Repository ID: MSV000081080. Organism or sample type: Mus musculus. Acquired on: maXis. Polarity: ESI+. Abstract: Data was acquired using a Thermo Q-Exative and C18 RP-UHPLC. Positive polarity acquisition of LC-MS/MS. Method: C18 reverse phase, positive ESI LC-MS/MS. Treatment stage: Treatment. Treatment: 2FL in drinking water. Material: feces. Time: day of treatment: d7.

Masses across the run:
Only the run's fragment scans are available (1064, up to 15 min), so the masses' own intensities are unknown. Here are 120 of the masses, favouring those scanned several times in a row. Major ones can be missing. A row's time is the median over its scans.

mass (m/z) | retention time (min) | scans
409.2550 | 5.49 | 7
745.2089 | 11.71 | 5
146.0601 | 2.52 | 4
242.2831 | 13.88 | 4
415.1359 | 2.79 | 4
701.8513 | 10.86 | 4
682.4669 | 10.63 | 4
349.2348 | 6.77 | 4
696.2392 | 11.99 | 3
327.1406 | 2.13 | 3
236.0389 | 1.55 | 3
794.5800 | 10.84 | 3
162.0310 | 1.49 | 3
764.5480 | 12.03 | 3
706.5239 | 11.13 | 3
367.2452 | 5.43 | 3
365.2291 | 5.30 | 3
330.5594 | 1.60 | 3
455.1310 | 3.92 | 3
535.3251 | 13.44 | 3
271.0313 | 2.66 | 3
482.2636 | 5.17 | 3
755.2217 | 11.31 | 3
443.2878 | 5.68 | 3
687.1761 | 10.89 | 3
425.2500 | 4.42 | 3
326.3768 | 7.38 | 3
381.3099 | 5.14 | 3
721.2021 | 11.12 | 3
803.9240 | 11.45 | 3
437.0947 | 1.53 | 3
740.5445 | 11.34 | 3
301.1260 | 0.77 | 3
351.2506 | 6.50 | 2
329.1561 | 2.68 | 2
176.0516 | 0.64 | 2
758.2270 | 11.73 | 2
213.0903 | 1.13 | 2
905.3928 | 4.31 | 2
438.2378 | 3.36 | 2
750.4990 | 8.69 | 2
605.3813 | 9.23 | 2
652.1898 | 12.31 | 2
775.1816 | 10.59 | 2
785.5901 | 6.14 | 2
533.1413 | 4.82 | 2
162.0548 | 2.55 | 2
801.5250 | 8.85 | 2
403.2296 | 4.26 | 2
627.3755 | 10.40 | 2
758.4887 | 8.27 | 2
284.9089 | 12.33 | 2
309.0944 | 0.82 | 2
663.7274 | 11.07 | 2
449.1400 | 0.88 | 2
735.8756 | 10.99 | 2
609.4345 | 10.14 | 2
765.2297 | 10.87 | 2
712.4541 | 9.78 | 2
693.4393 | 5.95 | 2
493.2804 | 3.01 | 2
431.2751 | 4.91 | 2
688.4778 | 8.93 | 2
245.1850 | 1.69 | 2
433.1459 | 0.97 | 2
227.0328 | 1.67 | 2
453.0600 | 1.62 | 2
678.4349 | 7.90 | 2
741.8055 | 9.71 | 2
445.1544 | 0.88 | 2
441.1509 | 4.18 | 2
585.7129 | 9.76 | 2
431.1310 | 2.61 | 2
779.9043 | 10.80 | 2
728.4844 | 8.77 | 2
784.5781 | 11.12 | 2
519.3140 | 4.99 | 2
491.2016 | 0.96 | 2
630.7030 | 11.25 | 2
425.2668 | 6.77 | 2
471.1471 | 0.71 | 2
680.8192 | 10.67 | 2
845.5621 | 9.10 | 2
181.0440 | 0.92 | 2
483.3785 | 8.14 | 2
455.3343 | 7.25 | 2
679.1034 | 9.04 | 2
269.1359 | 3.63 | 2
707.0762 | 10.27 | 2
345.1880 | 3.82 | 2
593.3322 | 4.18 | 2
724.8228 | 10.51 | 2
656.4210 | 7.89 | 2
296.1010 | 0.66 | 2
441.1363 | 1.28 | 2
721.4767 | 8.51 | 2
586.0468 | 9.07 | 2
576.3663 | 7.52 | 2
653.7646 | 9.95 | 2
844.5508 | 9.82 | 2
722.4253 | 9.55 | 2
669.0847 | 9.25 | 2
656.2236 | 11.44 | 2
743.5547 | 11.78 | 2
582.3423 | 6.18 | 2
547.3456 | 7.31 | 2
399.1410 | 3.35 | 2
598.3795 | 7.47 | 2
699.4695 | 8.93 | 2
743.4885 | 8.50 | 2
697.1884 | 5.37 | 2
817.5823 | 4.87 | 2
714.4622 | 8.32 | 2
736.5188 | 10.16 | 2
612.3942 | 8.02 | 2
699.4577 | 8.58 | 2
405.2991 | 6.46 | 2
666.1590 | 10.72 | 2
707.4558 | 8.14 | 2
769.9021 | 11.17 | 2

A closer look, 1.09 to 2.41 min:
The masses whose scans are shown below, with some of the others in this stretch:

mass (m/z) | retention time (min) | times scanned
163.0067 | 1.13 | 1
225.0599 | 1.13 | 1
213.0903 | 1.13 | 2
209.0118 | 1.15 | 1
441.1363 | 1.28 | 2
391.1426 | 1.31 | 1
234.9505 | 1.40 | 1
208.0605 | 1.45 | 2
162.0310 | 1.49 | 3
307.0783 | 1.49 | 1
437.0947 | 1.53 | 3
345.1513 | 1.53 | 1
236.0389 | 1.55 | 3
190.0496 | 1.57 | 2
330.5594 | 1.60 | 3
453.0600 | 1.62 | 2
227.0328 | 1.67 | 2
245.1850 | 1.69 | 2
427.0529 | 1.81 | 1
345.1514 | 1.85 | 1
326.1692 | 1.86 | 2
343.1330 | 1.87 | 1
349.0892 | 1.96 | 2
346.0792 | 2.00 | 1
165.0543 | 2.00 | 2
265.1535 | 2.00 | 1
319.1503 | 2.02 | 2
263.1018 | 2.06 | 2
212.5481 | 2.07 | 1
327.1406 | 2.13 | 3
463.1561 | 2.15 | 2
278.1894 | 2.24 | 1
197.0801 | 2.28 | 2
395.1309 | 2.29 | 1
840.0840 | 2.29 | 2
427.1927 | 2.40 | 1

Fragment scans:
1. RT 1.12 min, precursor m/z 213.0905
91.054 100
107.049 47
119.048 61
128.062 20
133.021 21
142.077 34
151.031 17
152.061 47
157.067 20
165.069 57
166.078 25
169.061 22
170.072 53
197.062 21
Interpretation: Ranked ion formulas (unconfirmed): C14H13O2+ 0.93. If C14H13O2+: peaks explained: 165.069 C13H9+, 119.048 C8H7O+, 107.049 C7H7O+, 91.054 C7H7+. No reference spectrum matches.

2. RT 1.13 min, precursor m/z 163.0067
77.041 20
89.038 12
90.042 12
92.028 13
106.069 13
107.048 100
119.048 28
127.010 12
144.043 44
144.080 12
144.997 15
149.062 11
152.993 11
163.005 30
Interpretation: Precursor loses H2O to 144.997. By mass alone: 89.038 C7H5+. Formula: undetermined. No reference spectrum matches.

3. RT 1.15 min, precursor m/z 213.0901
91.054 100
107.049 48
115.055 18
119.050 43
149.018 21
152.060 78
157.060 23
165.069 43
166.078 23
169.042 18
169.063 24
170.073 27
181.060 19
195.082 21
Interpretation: Best ion formula, uncertain: C14H13O2+. Much of the strong signal is not assigned to this ion.

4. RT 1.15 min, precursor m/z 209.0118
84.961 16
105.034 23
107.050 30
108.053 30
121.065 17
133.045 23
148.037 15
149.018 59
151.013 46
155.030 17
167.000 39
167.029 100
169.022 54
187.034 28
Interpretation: Formula: undetermined. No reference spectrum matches.

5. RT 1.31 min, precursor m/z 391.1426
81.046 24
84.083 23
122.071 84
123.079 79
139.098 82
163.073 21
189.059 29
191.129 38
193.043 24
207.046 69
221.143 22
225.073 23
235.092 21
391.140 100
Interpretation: By mass alone: 139.098 C6H11N4+, 122.071 C6H8N3+. Formula: undetermined. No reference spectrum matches.

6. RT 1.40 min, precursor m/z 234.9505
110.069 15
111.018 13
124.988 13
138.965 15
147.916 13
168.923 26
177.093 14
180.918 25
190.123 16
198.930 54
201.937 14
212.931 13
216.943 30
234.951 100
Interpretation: Precursor loses 2 H2O to 198.930, 3 H2O to 180.918. Formula: undetermined. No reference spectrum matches.

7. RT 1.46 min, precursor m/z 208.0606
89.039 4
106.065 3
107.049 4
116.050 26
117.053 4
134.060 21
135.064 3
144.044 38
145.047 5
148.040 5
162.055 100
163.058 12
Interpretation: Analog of 2-oxo-1,2,3,4-tetrahydroquinoline-4-carboxylic acid (O=C1CC(C(=O)O)c2ccccc2N1); mass difference +15.9949, +O. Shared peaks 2, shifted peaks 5. That gives C10H9NO4 ([M+H]+). Likely change: an extra oxygen (hydroxylated or oxidized form). The link is tentative.
Fragment ions:
  107.049: C7H7O+
  134.060: C8H8NO+ (loss of C2H2O3)
  144.044: C9H6NO+ (loss of CH2O2 + H2O)
  148.040: C8H6NO2+ (loss of C2H4O2)
  162.055: C9H8NO2+ (loss of CH2O2)

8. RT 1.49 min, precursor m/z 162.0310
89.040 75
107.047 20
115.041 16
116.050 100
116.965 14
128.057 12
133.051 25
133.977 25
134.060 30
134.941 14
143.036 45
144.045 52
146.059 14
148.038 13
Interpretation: Formula: undetermined. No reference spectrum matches.

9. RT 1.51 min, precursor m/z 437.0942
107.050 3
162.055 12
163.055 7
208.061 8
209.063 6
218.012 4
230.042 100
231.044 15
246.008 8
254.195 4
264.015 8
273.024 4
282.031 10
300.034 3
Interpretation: Elutes with scan 7, and the two masses fit one molecule, C10H9NO4, as [M+H]+ there and [2M+Na]+ here. The ion is then C20H18N2NaO8+.
Fragment ions:
  162.055: C9H8NO2+
  163.055: C13H7+
  208.061: C10H10NO4+
  230.042: C10H9NNaO4+

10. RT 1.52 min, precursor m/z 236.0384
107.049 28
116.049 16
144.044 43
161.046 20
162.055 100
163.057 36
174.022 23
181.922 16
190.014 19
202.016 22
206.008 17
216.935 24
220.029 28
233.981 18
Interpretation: By mass alone: 116.049 C8H6N+, 107.049 C7H7O+. Formula: undetermined. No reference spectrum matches.

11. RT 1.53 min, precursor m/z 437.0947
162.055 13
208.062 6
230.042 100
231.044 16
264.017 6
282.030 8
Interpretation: Comes out with scan 7, and the two masses fit one molecule, C10H9NO4, as [M+H]+ there and [2M+Na]+ here. So this ion is probably C20H18N2NaO8+.
Fragment ions:
  162.055: C9H8NO2+
  230.042: C10H9NNaO4+

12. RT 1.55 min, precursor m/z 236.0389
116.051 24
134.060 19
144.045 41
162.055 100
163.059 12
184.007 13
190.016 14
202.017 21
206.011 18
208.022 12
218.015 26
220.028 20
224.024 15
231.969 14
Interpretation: Formula: undetermined. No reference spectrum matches.

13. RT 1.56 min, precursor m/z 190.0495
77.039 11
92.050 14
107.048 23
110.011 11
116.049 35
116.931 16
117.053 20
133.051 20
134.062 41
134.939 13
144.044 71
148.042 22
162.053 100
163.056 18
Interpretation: Ion formula C10H8NO3+; adduct and structure open. This scan alone may not settle the call.

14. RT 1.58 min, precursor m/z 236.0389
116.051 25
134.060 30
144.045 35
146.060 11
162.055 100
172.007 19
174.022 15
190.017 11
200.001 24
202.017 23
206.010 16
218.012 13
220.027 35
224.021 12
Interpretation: Formula: undetermined. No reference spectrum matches.

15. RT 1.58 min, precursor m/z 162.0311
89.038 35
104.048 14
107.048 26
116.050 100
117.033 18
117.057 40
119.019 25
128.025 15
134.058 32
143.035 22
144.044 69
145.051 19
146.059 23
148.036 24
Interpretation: By mass alone: 89.038 C7H5+. Formula: undetermined. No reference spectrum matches.

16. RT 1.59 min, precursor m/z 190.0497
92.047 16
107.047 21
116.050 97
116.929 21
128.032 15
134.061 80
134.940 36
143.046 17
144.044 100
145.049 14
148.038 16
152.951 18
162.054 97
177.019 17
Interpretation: C10H8NO3+; most likely C10H7NO3 as [M+H]+. No structure assigned. This scan alone may not settle the call.
Fragment ions:
  116.050: C8H6N+ (loss of C2H2O3)
  134.061: C8H8NO+ (loss of C2O2)
  144.044: C9H6NO+ (loss of CH2O2)
  148.038: C8H6NO2+ (loss of C2H2O)
  162.054: C9H8NO2+ (loss of CO)

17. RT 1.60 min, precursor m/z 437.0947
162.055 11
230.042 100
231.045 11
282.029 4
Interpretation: Elutes with scan 7, and together they fit one molecule, C10H9NO4, as [M+H]+ there and [2M+Na]+ here. The ion is then C20H18N2NaO8+.
Fragment ions:
  162.055: C9H8NO2+
  230.042: C10H9NNaO4+

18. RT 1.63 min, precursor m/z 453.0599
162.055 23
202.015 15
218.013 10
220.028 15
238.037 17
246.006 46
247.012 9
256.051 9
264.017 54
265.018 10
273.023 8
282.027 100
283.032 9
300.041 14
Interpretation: Ranked ion formulas (unconfirmed): C18H17N2O10S+ 0.84. The first would be C18H16N2O10S as [M+H]+. If C18H17N2O10S+: fragments: 282.027 C8H12NO8S+, 273.023 C10H9O9+, 264.017 C8H10NO7S+, 246.006 C8H8NO6S+, 220.028 C7H10NO5S+, 218.013 C7H8NO5S+, 162.055 C9H8NO2+. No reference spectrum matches.

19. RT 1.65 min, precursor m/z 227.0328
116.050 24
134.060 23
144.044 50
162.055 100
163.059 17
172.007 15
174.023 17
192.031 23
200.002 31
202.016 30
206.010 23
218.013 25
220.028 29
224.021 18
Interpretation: Formula: undetermined. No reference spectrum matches.

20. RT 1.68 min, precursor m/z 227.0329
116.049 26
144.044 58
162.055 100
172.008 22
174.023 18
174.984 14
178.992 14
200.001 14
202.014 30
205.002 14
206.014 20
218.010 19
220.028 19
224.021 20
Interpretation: Formula: undetermined. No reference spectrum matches.

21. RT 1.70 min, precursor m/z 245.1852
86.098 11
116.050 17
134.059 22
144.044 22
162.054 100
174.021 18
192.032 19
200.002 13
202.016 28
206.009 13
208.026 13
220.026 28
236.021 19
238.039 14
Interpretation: Formula: undetermined. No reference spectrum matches.

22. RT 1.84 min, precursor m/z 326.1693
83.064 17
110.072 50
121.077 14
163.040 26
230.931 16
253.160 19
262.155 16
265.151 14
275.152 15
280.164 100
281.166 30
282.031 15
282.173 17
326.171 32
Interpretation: Precursor loses CH2O2 to 280.164. Formula: undetermined. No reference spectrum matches.

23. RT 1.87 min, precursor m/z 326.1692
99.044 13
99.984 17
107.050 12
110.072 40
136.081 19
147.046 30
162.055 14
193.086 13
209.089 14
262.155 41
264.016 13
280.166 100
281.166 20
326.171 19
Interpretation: By mass alone: 107.050 C7H7O+. Ranked ion formulas (unconfirmed): C15H24N3O5+ 0.15. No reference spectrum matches.

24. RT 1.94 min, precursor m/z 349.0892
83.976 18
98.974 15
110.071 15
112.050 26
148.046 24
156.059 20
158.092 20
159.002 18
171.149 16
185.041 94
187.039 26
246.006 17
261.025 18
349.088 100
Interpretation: By mass alone: 158.092 C6H12N3O2+, 112.050 C4H6N3O+. Formula: undetermined. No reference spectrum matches.

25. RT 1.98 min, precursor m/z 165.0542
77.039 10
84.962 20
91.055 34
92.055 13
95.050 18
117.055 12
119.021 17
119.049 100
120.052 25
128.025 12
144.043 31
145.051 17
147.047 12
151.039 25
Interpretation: Ion formula C9H9O3+; adduct and structure open.

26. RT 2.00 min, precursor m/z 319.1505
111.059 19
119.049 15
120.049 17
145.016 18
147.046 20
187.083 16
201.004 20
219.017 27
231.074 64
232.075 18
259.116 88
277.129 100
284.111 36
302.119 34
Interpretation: Best ion formula, uncertain: C14H19N6O3+. This scan alone may not settle the call. Much of the strong signal is not assigned to this ion.

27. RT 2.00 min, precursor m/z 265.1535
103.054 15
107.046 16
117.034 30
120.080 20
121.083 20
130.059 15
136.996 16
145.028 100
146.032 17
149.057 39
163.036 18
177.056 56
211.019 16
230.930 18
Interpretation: Best ion formula, uncertain: C14H21N2O3+. This scan alone may not settle the call. Much of the strong signal is not assigned to this ion.

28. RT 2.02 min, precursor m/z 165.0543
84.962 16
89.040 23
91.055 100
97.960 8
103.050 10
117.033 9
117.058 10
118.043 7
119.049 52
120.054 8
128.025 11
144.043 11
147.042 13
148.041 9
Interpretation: Ion formula C9H9O3+; adduct and structure open.
Fragment ions:
  91.055: C7H7+ (loss of C2H2O3)
  117.033: C8H5O+ (loss of CH4O2)
  119.049: C8H7O+ (loss of CH2O2)

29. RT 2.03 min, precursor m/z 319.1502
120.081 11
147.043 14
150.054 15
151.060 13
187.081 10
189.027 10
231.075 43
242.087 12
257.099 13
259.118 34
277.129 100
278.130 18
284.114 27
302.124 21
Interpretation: C14H19N6O3+; most likely C14H18N6O3 as [M+H]+. No structure assigned. This scan alone may not settle the call.
Fragment ions:
  120.081: C8H10N+
  147.043: C7H5N3O+•
  150.054: C8H8NO2+
  231.075: C12H11N2O3+ (loss of C2H8N4)
  259.118: C13H15N4O2+ (loss of CH4N2O)
  277.129: C13H17N4O3+ (loss of CH2N2)
  284.114: C14H14N5O2+ (loss of H2O + NH3)
  302.124: C14H16N5O3+ (loss of NH3)

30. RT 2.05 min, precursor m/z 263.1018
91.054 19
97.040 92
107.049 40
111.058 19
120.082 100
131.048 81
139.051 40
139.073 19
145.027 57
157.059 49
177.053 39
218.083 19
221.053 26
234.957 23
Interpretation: By mass alone: 97.040 C4H5N2O+, 91.054 C7H7+. Formula: undetermined. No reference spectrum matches.

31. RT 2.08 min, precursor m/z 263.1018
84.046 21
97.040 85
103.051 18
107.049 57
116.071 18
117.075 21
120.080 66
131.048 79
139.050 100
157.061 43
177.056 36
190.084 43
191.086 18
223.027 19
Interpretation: Best ion formula, uncertain: C13H15N2O4+.

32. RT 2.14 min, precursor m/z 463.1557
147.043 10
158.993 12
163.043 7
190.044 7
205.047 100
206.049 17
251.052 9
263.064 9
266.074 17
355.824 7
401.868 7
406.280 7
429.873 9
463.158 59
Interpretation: Formula: undetermined. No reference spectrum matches.

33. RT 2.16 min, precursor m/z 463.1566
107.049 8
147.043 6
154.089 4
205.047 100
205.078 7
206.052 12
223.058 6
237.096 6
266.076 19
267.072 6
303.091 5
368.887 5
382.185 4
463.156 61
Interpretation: Best ion formula, uncertain: C21H28NaO10+.
Fragment ions:
  107.049: C7H7O+
  205.047: C9H10NaO4+
  223.058: C9H12NaO5+
  237.096: C9H17O7+
  266.076: C11H15NaO6+•
  267.072: C9H15O9+
  463.156: C21H28NaO10+ precursor

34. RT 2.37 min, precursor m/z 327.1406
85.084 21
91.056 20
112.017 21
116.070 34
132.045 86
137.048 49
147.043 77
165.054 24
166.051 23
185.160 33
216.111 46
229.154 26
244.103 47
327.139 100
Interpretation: By mass alone: 116.070 C5H10NO2+. Formula: undetermined. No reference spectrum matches.

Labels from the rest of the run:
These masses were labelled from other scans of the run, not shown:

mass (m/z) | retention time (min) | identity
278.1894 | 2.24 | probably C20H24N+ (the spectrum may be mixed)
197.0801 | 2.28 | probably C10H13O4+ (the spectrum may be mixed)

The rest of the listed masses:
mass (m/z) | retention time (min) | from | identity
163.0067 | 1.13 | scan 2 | unassigned
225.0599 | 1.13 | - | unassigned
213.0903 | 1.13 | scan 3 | tentatively C14H13O2+ (the spectrum may be mixed)
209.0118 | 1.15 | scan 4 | unassigned
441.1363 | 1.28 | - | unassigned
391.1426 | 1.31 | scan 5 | unassigned
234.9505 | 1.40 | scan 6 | unassigned
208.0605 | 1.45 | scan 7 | probably C10H9NO4 [M+H]+
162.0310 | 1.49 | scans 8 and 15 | unassigned
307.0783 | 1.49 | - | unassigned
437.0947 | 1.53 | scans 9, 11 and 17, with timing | probably [2M+Na]+ of the molecule that gives 208.0605 (C10H9NO4)
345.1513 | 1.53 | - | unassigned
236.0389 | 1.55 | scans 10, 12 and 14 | unassigned
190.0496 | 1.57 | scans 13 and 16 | probably C10H7NO3 [M+H]+
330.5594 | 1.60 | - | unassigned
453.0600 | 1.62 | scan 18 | unassigned
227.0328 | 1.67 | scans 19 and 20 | unassigned
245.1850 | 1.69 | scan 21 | unassigned
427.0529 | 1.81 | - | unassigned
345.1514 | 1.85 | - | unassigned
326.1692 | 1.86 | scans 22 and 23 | unassigned
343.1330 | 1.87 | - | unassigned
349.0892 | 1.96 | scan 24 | unassigned
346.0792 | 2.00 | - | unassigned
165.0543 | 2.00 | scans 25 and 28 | probably C9H9O3+
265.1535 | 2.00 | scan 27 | tentatively C14H21N2O3+ (the spectrum may be mixed)
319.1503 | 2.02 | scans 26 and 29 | probably C14H18N6O3 [M+H]+
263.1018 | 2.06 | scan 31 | tentatively C13H15N2O4+
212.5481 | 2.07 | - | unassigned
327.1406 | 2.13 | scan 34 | unassigned
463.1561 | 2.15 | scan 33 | tentatively C21H28NaO10+
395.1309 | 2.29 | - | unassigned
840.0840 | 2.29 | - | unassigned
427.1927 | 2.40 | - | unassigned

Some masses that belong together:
- At 1.45 min, 2 masses probably come from one molecule, C10H9NO4: 208.0605 [M+H]+ and 437.0947 [2M+Na]+.